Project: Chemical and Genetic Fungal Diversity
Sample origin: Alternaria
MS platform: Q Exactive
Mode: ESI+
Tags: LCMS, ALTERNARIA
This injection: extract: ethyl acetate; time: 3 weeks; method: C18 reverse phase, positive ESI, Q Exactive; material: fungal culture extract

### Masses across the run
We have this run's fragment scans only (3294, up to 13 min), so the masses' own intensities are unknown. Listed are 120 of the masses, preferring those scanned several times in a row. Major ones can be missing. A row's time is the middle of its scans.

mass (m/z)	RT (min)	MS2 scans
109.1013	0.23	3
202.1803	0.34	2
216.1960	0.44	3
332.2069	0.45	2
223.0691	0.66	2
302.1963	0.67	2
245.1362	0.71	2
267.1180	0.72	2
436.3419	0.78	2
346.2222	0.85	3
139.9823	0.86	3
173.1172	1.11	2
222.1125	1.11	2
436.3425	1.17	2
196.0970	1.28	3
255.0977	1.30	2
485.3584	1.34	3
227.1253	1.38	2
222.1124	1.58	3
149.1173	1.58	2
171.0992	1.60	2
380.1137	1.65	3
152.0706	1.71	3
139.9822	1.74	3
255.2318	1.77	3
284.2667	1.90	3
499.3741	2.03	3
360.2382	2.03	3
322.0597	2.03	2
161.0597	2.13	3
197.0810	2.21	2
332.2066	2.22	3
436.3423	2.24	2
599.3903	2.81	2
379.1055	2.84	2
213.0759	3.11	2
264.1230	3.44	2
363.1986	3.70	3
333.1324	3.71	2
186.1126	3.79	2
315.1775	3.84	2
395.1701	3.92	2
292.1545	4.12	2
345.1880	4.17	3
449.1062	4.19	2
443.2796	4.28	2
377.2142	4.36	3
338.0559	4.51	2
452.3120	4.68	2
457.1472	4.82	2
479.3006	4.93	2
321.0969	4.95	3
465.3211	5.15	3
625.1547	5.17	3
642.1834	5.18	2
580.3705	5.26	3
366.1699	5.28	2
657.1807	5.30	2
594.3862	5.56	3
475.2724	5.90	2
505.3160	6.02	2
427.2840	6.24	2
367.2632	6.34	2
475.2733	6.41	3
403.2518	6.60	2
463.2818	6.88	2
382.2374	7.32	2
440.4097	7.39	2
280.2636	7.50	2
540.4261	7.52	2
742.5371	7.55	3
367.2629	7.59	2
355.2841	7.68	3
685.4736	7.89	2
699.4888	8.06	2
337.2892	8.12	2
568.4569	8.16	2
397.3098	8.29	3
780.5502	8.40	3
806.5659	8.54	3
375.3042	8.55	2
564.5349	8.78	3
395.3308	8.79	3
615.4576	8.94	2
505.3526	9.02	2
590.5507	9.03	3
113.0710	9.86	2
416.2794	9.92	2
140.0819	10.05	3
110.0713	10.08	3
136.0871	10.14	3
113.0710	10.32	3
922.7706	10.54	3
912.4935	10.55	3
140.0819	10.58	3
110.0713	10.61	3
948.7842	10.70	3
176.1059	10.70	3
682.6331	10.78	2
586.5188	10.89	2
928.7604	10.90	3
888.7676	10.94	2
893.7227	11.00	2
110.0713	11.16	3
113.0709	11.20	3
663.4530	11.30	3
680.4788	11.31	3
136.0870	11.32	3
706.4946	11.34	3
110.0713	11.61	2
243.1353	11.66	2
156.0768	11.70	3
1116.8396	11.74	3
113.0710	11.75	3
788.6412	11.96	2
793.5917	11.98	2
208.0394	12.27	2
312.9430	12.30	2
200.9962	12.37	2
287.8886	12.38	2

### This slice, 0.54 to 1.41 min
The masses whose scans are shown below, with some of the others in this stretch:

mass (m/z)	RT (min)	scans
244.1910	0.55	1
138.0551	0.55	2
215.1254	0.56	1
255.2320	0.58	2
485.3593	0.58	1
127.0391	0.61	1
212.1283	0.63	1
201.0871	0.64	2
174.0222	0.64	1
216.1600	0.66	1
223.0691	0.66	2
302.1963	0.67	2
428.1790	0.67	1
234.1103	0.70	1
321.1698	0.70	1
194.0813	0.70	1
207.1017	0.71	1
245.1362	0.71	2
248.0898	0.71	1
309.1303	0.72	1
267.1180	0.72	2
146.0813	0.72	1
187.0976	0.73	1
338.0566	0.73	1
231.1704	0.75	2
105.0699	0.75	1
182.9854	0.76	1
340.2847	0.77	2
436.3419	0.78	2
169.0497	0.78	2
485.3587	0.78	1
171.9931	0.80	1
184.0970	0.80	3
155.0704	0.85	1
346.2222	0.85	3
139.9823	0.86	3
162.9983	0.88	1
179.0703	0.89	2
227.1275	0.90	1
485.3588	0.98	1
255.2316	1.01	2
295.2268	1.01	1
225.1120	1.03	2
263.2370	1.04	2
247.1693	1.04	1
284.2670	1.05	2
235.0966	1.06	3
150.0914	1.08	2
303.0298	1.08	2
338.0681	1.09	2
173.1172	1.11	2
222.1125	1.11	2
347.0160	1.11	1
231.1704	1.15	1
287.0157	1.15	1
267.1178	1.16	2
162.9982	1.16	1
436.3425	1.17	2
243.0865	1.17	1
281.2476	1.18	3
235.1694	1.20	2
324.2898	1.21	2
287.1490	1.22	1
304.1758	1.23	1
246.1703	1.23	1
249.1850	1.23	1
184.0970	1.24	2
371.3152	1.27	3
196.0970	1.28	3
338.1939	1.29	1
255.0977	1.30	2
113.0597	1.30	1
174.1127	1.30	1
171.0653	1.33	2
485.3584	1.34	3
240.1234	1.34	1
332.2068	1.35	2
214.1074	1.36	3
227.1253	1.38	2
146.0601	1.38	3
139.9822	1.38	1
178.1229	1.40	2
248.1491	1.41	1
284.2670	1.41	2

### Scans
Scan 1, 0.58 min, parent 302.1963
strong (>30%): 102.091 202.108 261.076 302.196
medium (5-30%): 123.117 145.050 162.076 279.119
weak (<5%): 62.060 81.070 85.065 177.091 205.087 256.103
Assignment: Tentatively CC1(C)CC(O)CC(C)(C)N1CCOC(=O)CCC(=O)O or a related isomer (C15H27NO5, [M+H]+).
Peak formulas, by exact mass:
62.060 = C2H8NO+
81.070 = C6H9+
85.065 = C5H9O+
102.091 = C5H12NO+
123.117 = C9H15+
145.050 = C6H9O4+
162.076 = C6H12NO4+
202.108 = C9H16NO4+
302.196 = precursor
Possible structures for C15H27NO5 [M+H]+ (probability):
CC1(C)CC(O)CC(C)(C)N1CCOC(=O)CCC(=O)O: 29%
CC1(C)CC(OC(=O)CCC(=O)O)CC(C)(C)N1CCO: 3%
not listed: 68%

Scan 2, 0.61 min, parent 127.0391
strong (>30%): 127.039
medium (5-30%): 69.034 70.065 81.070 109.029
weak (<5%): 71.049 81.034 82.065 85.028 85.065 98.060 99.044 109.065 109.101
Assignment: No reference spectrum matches. No confident formula. Mass differences fit H2O to 109.029, CO to 99.044, C2H2O to 85.028, CH2O2 to 81.034. Low-mass fragments fit 109.029 C6H5O2+, 99.044 C5H7O2+, 85.028 C4H5O2+, 81.034 C5H5O+, 71.049 C4H7O+, 69.034 C4H5O+.

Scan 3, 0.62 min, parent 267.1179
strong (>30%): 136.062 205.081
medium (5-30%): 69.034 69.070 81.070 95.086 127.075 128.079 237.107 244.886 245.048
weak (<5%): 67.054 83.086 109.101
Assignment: C8H16N6NaO3+; most likely C8H16N6O3 as [M+Na]+. No structure assigned. This scan alone may not settle the call.
Peak formulas, by exact mass:
69.034 = C4H5O+
128.079 = C3H11N3NaO+
136.062 = C5H6N5+
205.081 = C6H10N6NaO+ (loss of C2H6O2)
237.107 = C7H14N6NaO2+ (loss of CH2O)
Possible structures for C8H16N6O3 [M+Na]+ (probability):
COCN(COC)c1nc(N)nc(NCO)n1: 34%
COCNc1nc(NCO)nc(NCOC)n1: 7%
COCNc1nc(N)nc(N(CO)COC)n1: 4%
not listed: 55%

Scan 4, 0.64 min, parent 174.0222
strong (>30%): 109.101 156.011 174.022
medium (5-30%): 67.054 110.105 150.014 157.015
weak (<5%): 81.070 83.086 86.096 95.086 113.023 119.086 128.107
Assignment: Best ion formula, uncertain: C6H8NO3S+.
Peak formulas, by exact mass:
67.054 = C5H7+
156.011 = C6H6NO2S+ (loss of H2O)
174.022 = precursor
Possible structures for C6H7NO3S [M+H]+ (probability):
2-(1-hydroxyethyl)-1,3-thiazole-4-carboxylic acid, CC(O)c1nc(C(=O)O)cs1: 14%
not listed: 86%

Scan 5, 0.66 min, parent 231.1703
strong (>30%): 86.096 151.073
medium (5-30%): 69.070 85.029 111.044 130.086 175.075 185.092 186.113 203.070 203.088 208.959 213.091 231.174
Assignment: C11H23N2O3+; most likely C11H22N2O3 as [M+H]+. No structure assigned. Likely class: Carboxylic acids and derivatives.
Peak formulas, by exact mass:
69.070 = C5H9+
85.029 = C4H5O2+
86.096 = C5H12N+
111.044 = C6H7O2+
130.086 = C6H12NO2+
186.113 = C9H16NO3+ (loss of C2H7N)

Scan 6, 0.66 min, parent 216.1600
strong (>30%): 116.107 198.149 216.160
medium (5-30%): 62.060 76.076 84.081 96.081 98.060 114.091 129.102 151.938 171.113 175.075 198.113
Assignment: Best ion formula, uncertain: C11H22NO3+.
Peak formulas, by exact mass:
62.060 = C2H8NO+
76.076 = C3H10NO+
84.081 = C5H10N+
96.081 = C6H10N+
98.060 = C5H8NO+
114.091 = C6H12NO+
116.107 = C6H14NO+
198.149 = C11H20NO2+ (loss of H2O)
216.160 = precursor

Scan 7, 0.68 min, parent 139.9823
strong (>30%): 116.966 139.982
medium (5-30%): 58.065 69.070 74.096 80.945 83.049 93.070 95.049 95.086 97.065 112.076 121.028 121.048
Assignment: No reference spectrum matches. No confident formula.

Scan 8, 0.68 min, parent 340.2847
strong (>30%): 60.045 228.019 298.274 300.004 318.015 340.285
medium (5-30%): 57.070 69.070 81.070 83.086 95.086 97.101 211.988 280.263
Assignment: The ion is C20H38NO3+.
Peak formulas, by exact mass:
57.070 = C4H9+
60.045 = C2H6NO+
69.070 = C5H9+
81.070 = C6H9+
83.086 = C6H11+
95.086 = C7H11+
97.101 = C7H13+
280.263 = C18H34NO+ (loss of C2H4O2)
298.274 = C18H36NO2+ (loss of C2H2O)
340.285 = precursor

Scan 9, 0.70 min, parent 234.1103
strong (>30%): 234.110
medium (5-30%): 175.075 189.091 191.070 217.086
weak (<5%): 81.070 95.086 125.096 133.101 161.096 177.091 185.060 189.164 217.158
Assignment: The ion is C11H17NNaO3+. Another ion of the same compound would help confirm this.

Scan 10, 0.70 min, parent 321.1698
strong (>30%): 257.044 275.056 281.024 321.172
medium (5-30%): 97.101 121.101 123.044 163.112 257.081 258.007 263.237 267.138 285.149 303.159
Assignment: The ion is C18H25O5+. This scan alone may not settle the call. Some main peaks are unassigned, so the spectrum may be mixed.

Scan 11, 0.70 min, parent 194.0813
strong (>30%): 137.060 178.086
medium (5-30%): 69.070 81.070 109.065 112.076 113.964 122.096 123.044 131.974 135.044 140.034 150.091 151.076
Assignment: The ion is C10H12NO3+. This scan alone may not settle the call.
Peak formulas, by exact mass:
69.070 = C5H9+
81.070 = C6H9+
109.065 = C7H9O+ (loss of C3H3NO2)
112.076 = C6H10NO+ (loss of C4H2O2)
122.096 = C8H12N+ (loss of C2O3)
123.044 = C7H7O2+ (loss of C3H5NO)
135.044 = C8H7O2+ (loss of C2H5NO)
137.060 = C8H9O2+ (loss of C2H3NO)
140.034 = C6H6NO3+ (loss of C4H6)
150.091 = C9H12NO+ (loss of CO2)
151.076 = C9H11O2+ (loss of HNCO)

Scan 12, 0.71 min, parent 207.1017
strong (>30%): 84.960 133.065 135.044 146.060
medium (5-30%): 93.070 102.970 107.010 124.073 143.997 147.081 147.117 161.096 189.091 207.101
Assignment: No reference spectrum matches. No confident formula. Mass differences fit H2O to 189.091, CH2O2 to 161.096, C2H4O2 to 147.081. Low-mass fragments fit 147.117 C11H15+, 93.070 C7H9+.

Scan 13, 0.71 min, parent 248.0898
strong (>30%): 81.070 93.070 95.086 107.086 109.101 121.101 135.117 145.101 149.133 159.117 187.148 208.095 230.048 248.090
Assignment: Best ion formula, uncertain: C11H15NNaO4+. Another ion of the same compound would help confirm this.
Peak formulas, by exact mass:
81.070 = C6H9+
93.070 = C7H9+
95.086 = C7H11+
107.086 = C8H11+
109.101 = C8H13+
121.101 = C9H13+
135.117 = C10H15+
248.090 = precursor

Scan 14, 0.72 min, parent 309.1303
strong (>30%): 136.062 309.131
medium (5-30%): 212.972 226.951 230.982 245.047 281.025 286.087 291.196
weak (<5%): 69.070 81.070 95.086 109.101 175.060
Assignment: C12H17N6O4+; most likely C12H16N6O4 as [M+H]+. No structure assigned. This scan alone may not settle the call.
Peak formulas, by exact mass:
81.070 = C6H9+
95.086 = C7H11+
136.062 = C5H6N5+
309.131 = precursor
Possible structures for C12H16N6O4 [M+H]+ (probability):
NECA, CCNC(=O)C1OC(n2cnc3c(N)ncnc32)C(O)C1O: 22%
not listed: 78%

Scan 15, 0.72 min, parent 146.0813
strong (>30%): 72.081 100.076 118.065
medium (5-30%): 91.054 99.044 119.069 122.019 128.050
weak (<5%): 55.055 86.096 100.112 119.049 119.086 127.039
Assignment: C6H12NO3+; most likely C6H11NO3 as [M+H]+. No structure assigned.

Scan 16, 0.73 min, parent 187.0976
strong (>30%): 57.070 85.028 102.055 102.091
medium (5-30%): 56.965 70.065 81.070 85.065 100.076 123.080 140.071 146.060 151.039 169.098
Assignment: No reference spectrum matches. No confident formula. Mass differences fit CH2O2 + H2O to 123.080. Low-mass fragments fit 123.080 C8H11O+, 85.065 C5H9O+, 85.028 C4H5O2+, 81.070 C6H9+, 57.070 C4H9+.

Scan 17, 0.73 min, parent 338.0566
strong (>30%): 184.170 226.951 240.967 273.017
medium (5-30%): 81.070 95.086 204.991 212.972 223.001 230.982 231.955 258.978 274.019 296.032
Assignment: Probably not a sample metabolite as such: iron adduct ion, FeC13H18N2O5+.

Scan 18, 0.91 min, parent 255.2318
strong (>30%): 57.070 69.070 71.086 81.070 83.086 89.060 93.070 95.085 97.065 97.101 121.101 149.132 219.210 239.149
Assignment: The ion is C16H31O2+. Likely class: Fatty Acyls.
Peak formulas, by exact mass:
57.070 = C4H9+
69.070 = C5H9+
71.086 = C5H11+
81.070 = C6H9+
83.086 = C6H11+
93.070 = C7H9+
95.085 = C7H11+
97.065 = C6H9O+
97.101 = C7H13+
121.101 = C9H13+
219.210 = C16H27+ (loss of 2 H2O)

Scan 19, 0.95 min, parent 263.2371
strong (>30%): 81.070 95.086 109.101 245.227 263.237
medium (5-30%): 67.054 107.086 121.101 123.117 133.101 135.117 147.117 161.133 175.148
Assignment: The ion is C18H31O+. Likely class: Fatty Acyls.
Peak formulas, by exact mass:
67.054 = C5H7+
81.070 = C6H9+
95.086 = C7H11+
107.086 = C8H11+
109.101 = C8H13+
121.101 = C9H13+
123.117 = C9H15+
133.101 = C10H13+
135.117 = C10H15+
147.117 = C11H15+
161.133 = C12H17+
175.148 = C13H19+ (loss of C5H12O)
245.227 = C18H29+ (loss of H2O)
263.237 = precursor

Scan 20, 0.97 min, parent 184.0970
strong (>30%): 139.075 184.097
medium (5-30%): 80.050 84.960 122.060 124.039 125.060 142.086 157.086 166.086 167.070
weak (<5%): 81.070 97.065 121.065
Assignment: The ion is C9H14NO3+.
Peak formulas, by exact mass:
80.050 = C5H6N+
81.070 = C6H9+
97.065 = C6H9O+ (loss of C3H5NO2)
121.065 = C8H9O+ (loss of CH5NO2)
122.060 = C7H8NO+ (loss of C2H6O2)
124.039 = C6H6NO2+ (loss of C3H8O)
125.060 = C7H9O2+ (loss of C2H5NO)
139.075 = C8H11O2+ (loss of CH3NO)
142.086 = C7H12NO2+ (loss of C2H2O)
157.086 = C8H13O3+ (loss of HCN)
166.086 = C9H12NO2+ (loss of H2O)
167.070 = C9H11O3+ (loss of NH3)
184.097 = precursor

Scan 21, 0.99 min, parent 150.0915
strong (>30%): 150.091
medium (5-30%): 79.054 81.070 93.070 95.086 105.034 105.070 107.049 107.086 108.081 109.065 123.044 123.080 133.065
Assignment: The ion is C9H12NO+.
Peak formulas, by exact mass:
79.054 = C6H7+ (loss of C3H5NO)
81.070 = C6H9+ (loss of C3H3NO)
93.070 = C7H9+ (loss of C2H3NO)
95.086 = C7H11+ (loss of C2HNO)
105.034 = C7H5O+ (loss of C2H7N)
105.070 = C8H9+ (loss of CH3NO)
107.049 = C7H7O+ (loss of C2H5N)
107.086 = C8H11+ (loss of HNCO)
108.081 = C7H10N+ (loss of C2H2O)
109.065 = C7H9O+ (loss of C2H3N)
123.080 = C8H11O+ (loss of HCN)
133.065 = C9H9O+ (loss of NH3)
150.091 = precursor

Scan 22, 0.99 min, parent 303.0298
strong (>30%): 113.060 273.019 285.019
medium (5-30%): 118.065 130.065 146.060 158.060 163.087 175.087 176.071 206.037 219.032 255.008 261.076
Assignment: C12H13Cl2N2O3+; most likely C12H12Cl2N2O3 as [M+H]+. No structure assigned.
Peak formulas, by exact mass:
113.060 = C6H9O2+
118.065 = C8H8N+
130.065 = C9H8N+
146.060 = C9H8NO+
158.060 = C10H8NO+
163.087 = C9H11N2O+
175.087 = C10H11N2O+
176.071 = C10H10NO2+
206.037 = C11H9ClNO+ (loss of CH4ClNO2)
219.032 = C11H8ClN2O+
255.008 = C11H9Cl2N2O+ (loss of CH4O2)
273.019 = C11H11Cl2N2O2+ (loss of CH2O)
285.019 = C12H11Cl2N2O2+ (loss of H2O)

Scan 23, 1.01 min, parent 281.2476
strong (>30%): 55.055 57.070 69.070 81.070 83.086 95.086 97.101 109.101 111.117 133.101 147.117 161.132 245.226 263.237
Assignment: The ion is C18H33O2+. Likely class: Fatty Acyls.
Peak formulas, by exact mass:
55.055 = C4H7+
57.070 = C4H9+
69.070 = C5H9+
81.070 = C6H9+
83.086 = C6H11+
95.086 = C7H11+
97.101 = C7H13+
109.101 = C8H13+
111.117 = C8H15+
133.101 = C10H13+
147.117 = C11H15+
245.226 = C18H29+ (loss of 2 H2O)
263.237 = C18H31O+ (loss of H2O)

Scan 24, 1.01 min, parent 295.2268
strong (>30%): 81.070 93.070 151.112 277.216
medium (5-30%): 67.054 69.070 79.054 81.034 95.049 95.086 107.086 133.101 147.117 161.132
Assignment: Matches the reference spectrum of FA 18:3;O: C18H30O3, ion [M+H]+. Belongs to fatty acid.
Peak formulas, by exact mass:
67.054 = C5H7+
69.070 = C5H9+
79.054 = C6H7+
81.034 = C5H5O+
81.070 = C6H9+
93.070 = C7H9+
95.049 = C6H7O+
95.086 = C7H11+
107.086 = C8H11+
133.101 = C10H13+
147.117 = C11H15+
151.112 = C10H15O+
161.132 = C12H17+
277.216 = C18H29O2+ (loss of H2O)

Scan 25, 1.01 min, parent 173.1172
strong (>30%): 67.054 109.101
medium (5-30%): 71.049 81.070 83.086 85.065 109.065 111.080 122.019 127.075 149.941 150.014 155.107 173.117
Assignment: Level 3: related to FA 9:2, with +H2O (+18.0106 Da). That gives C9H17O3+. Treat the relationship as a lead only.
Peak formulas, by exact mass:
67.054 = C5H7+
71.049 = C4H7O+
81.070 = C6H9+ (loss of C3H8O3)
83.086 = C6H11+ (loss of C3H6O3)
85.065 = C5H9O+ (loss of C4H8O2)
109.065 = C7H9O+
109.101 = C8H13+ (loss of CH2O2 + H2O)
111.080 = C7H11O+ (loss of C2H6O2)
127.075 = C7H11O2+ (loss of C2H6O)
155.107 = C9H15O2+ (loss of H2O)
173.117 = precursor

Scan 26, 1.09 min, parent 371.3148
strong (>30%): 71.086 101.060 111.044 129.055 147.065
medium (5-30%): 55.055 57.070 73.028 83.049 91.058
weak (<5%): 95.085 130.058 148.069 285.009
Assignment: C22H42O4, seen as [M+H]+. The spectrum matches Di(2-ethylhexyl) adipate, CCCCC(CC)COC(=O)CCCCC(=O)OCC(CC)CCCC (MSI level 2). (Lipids and lipid-like molecules > Fatty Acyls).
Peak formulas, by exact mass:
55.055 = C4H7+
57.070 = C4H9+ from *CCCC
71.086 = C5H11+
83.049 = C5H7O+
101.060 = C5H9O2+
111.044 = C6H7O2+
129.055 = C6H9O3+
147.065 = C6H11O4+

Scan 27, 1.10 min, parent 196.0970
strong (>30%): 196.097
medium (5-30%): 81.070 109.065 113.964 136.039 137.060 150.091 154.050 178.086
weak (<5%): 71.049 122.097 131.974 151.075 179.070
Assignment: The ion is C10H14NO3+.
Peak formulas, by exact mass:
71.049 = C4H7O+
81.070 = C6H9+
109.065 = C7H9O+ (loss of C3H5NO2)
122.097 = C8H12N+ (loss of C2H2O3)
136.039 = C7H6NO2+ (loss of C3H8O)
137.060 = C8H9O2+ (loss of C2H5NO)
150.091 = C9H12NO+ (loss of CH2O2)
151.075 = C9H11O2+ (loss of CH3NO)
154.050 = C7H8NO3+ (loss of C3H6)
178.086 = C10H12NO2+ (loss of H2O)
179.070 = C10H11O3+ (loss of NH3)
196.097 = precursor

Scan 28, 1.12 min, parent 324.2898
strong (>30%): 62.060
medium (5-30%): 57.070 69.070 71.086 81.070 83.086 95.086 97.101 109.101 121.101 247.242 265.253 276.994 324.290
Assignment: [M+H]+ of NAE 18:2, C20H37NO2 (rule-based lipid annotation). The chain is known only by its carbons and double bonds.
Peak formulas, by exact mass:
57.070 = C4H9+
62.060 = C2H8NO+
69.070 = C5H9+
71.086 = C5H11+
81.070 = C6H9+
83.086 = C6H11+
95.086 = C7H11+
97.101 = C7H13+
109.101 = C8H13+
121.101 = C9H13+
247.242 = C18H31+ (loss of C2H7NO2)
265.253 = C18H33O+ (loss of C2H5NO)
324.290 = precursor

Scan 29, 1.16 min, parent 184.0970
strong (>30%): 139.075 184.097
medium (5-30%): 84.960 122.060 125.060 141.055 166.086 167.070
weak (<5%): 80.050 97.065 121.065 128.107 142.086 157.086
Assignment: The ion is C9H14NO3+.
Peak formulas, by exact mass:
80.050 = C5H6N+
97.065 = C6H9O+ (loss of C3H5NO2)
121.065 = C8H9O+ (loss of CH5NO2)
122.060 = C7H8NO+ (loss of C2H6O2)
125.060 = C7H9O2+ (loss of C2H5NO)
128.107 = C7H14NO+ (loss of C2O2)
139.075 = C8H11O2+ (loss of CH3NO)
141.055 = C7H9O3+ (loss of C2H5N)
142.086 = C7H12NO2+ (loss of C2H2O)
157.086 = C8H13O3+ (loss of HCN)
166.086 = C9H12NO2+ (loss of H2O)
167.070 = C9H11O3+ (loss of NH3)
184.097 = precursor

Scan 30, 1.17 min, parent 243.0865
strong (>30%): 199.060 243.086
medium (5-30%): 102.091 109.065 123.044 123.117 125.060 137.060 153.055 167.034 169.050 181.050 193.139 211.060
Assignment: C11H15O6+; most likely C11H14O6 as [M+H]+. No structure assigned.
Peak formulas, by exact mass:
109.065 = C7H9O+
123.044 = C7H7O2+
125.060 = C7H9O2+
137.060 = C8H9O2+
153.055 = C8H9O3+ (loss of C3H6O3)
167.034 = C8H7O4+ (loss of C3H8O2)
169.050 = C8H9O4+ (loss of C3H6O2)
181.050 = C9H9O4+ (loss of C2H6O2)
199.060 = C9H11O5+ (loss of C2H4O)
211.060 = C10H11O5+ (loss of CH4O)
243.086 = precursor

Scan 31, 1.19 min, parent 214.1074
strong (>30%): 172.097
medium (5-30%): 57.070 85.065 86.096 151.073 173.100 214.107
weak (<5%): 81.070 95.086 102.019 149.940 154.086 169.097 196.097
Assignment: The ion is C10H16NO4+.
Peak formulas, by exact mass:
57.070 = C4H9+
85.065 = C5H9O+
86.096 = C5H12N+
172.097 = C8H14NO3+ (loss of C2H2O)
214.107 = precursor

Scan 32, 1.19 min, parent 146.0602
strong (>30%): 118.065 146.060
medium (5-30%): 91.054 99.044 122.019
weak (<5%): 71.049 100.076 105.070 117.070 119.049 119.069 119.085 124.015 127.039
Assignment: The ion is C9H8NO+. Likely class: Indoles and derivatives.
Peak formulas, by exact mass:
91.054 = C7H7+ (loss of C2HNO)
118.065 = C8H8N+ (loss of CO)
119.049 = C8H7O+ (loss of HCN)
146.060 = precursor

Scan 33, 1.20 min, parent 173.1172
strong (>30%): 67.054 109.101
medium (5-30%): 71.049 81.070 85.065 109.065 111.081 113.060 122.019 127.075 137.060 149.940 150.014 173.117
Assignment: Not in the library, but it fragments like FA 9:2 offset by +18.0106 = +H2O. That gives C9H17O3+. The formula is firmer than the structure.
Peak formulas, by exact mass:
67.054 = C5H7+
71.049 = C4H7O+
81.070 = C6H9+ (loss of C3H8O3)
85.065 = C5H9O+ (loss of C4H8O2)
109.065 = C7H9O+
109.101 = C8H13+ (loss of CH2O2 + H2O)
111.081 = C7H11O+ (loss of C2H6O2)
113.060 = C6H9O2+ (loss of C3H8O)
127.075 = C7H11O2+ (loss of C2H6O)
173.117 = precursor

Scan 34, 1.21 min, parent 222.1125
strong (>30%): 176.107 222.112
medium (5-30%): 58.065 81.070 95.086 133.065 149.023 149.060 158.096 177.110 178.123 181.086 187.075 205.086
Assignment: The ion is C12H16NO3+.
Peak formulas, by exact mass:
81.070 = C6H9+
95.086 = C7H11+
133.065 = C9H9O+ (loss of C3H7NO2)
149.023 = C8H5O3+ (loss of C4H11N)
149.060 = C9H9O2+ (loss of C3H7NO)
158.096 = C11H12N+ (loss of CH2O2 + H2O)
176.107 = C11H14NO+ (loss of CH2O2)
178.123 = C11H16NO+ (loss of CO2)
181.086 = C10H13O3+ (loss of C2H3N)
187.075 = C12H11O2+ (loss of H2O + NH3)
205.086 = C12H13O3+ (loss of NH3)
222.112 = precursor

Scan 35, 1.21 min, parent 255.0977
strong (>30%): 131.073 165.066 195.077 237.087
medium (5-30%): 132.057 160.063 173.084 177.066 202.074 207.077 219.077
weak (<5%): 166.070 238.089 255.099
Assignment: The ion is C11H15N2O5+. Likely class: Benzene and substituted derivatives.
Peak formulas, by exact mass:
131.073 = C9H9N+•
165.066 = C8H9N2O2+ (loss of C3H6O3)
177.066 = C9H9N2O2+ (loss of C2H6O3)
195.077 = C9H11N2O3+ (loss of C2H4O2)
207.077 = C10H11N2O3+ (loss of CH4O2)
219.077 = C11H11N2O3+ (loss of 2 H2O)
237.087 = C11H13N2O4+ (loss of H2O)
255.099 = precursor

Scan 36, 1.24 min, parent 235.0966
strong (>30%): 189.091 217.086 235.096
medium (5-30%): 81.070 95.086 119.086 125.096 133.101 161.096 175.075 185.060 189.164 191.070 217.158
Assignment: C13H15O4+; most likely C13H14O4 as [M+H]+. No structure assigned.
Peak formulas, by exact mass:
81.070 = C6H9+
95.086 = C7H11+
119.086 = C9H11+
133.101 = C10H13+
161.096 = C11H13O+ (loss of C2H2O3)
175.075 = C11H11O2+ (loss of C2H4O2)
185.060 = C12H9O2+
189.091 = C12H13O2+ (loss of CH2O2)
191.070 = C11H11O3+ (loss of C2H4O)
217.086 = C13H13O3+ (loss of H2O)
235.096 = precursor

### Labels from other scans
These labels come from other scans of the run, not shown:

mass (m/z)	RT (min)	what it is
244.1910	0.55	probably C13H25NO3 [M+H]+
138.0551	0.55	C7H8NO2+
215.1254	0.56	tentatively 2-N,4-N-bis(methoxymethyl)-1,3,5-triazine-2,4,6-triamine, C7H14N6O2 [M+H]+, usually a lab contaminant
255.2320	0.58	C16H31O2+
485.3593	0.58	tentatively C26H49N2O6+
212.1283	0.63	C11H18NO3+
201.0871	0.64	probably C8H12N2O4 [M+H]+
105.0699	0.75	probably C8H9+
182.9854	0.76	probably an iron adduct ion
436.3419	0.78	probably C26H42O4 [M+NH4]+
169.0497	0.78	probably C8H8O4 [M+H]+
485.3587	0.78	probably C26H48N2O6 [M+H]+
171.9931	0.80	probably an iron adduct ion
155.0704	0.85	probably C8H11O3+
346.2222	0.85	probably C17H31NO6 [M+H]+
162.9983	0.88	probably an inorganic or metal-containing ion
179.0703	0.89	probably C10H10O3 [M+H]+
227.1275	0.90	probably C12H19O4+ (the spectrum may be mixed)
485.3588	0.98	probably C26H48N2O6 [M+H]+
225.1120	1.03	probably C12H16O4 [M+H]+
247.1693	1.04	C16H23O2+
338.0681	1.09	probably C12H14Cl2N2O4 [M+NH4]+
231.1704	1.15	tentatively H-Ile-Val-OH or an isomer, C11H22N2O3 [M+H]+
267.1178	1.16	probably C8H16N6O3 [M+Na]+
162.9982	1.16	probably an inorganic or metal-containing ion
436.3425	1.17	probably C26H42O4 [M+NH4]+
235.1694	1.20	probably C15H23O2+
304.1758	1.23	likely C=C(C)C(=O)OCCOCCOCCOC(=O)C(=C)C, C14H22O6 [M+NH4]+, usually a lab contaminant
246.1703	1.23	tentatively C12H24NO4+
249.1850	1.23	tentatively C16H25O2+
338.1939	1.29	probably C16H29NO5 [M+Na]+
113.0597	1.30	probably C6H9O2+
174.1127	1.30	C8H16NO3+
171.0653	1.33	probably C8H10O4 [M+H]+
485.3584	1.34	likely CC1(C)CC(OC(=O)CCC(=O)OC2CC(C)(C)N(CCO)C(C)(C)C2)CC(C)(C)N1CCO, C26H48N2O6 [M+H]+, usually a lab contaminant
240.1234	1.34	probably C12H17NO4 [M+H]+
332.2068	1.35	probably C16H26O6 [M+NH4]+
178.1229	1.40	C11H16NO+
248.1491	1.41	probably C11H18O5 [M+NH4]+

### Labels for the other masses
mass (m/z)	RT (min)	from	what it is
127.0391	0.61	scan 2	unknown
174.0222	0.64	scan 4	tentatively C6H8NO3S+
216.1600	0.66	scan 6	tentatively C11H22NO3+
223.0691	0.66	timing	probably [M+Na]+ of the molecule that gives 201.0871 (C8H12N2O4)
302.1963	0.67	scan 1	tentatively CC1(C)CC(O)CC(C)(C)N1CCOC(=O)CCC(=O)O or an isomer, C15H27NO5 [M+H]+, usually a lab contaminant
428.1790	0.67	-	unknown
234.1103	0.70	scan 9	probably C11H17NNaO3+
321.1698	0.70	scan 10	probably C18H25O5+ (the spectrum may be mixed)
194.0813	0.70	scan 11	probably C10H12NO3+
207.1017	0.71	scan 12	unknown
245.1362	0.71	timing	probably [M+H]+ of the molecule that gives 267.1180 (C8H16N6O3)
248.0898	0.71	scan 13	tentatively C11H15NNaO4+
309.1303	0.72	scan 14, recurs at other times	probably C12H16N6O4 [M+H]+ (perhaps background, or a peak's tail)
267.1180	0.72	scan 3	probably C8H16N6O3 [M+Na]+
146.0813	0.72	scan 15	probably C6H11NO3 [M+H]+
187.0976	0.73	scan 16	unknown
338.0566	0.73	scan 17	probably an iron adduct ion
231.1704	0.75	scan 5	probably C11H22N2O3 [M+H]+
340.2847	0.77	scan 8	C20H38NO3+
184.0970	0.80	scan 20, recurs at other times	C9H14NO3+ (perhaps background, or a peak's tail)
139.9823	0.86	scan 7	unknown
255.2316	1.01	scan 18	C16H31O2+
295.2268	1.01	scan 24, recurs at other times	putatively FA 18:3;O, C18H30O3 [M+H]+ (perhaps background, or a peak's tail)
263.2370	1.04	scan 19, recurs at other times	C18H31O+ (perhaps background, or a peak's tail)
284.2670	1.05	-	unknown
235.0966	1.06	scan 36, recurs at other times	probably C13H14O4 [M+H]+ (perhaps background, or a peak's tail)
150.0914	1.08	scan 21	C9H12NO+
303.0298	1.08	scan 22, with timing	probably [M+H-H2O]+ of the molecule that gives 338.0681 (C12H14Cl2N2O4)
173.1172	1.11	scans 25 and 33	C9H17O3+
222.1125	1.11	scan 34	C12H16NO3+
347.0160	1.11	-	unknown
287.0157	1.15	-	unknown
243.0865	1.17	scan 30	probably C11H14O6 [M+H]+
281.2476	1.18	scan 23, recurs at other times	C18H33O2+ (perhaps background, or a peak's tail)
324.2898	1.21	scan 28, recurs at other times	NAE 18:2, C20H37NO2 [M+H]+ (perhaps background, or a peak's tail)
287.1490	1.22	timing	probably [M+H]+ of the molecule that gives 304.1758 (likely C=C(C)C(=O)OCCOCCOCCOC(=O)C(=C)C), usually a lab contaminant
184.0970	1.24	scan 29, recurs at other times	C9H14NO3+ (perhaps background, or a peak's tail)
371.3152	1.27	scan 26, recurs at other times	putatively Di(2-ethylhexyl) adipate, C22H42O4 [M+H]+, usually a lab contaminant (perhaps background, or a peak's tail)
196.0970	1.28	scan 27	C10H14NO3+
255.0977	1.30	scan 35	C11H15N2O5+
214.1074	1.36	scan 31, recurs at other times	C10H16NO4+ (perhaps background, or a peak's tail)
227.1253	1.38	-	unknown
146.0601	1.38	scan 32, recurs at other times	C9H8NO+ (perhaps background, or a peak's tail)
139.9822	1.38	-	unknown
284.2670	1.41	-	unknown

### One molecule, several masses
- At 0.64 min, 2 masses probably come from one molecule, C8H12N2O4: 201.0871 [M+H]+ and 223.0691 [M+Na]+.
- At 0.72 min, 2 masses probably come from one molecule, C8H16N6O3: 267.1180 [M+Na]+ and 245.1362 [M+H]+.
- At 1.09 min, 2 masses probably come from one molecule, C12H14Cl2N2O4: 338.0681 [M+NH4]+ and 303.0298 [M+H-H2O]+.
- At 1.23 min, 2 masses probably come from one molecule, likely C=C(C)C(=O)OCCOCCOCCOC(=O)C(=C)C (C14H22O6), usually a lab contaminant: 304.1758 [M+NH4]+ and 287.1490 [M+H]+.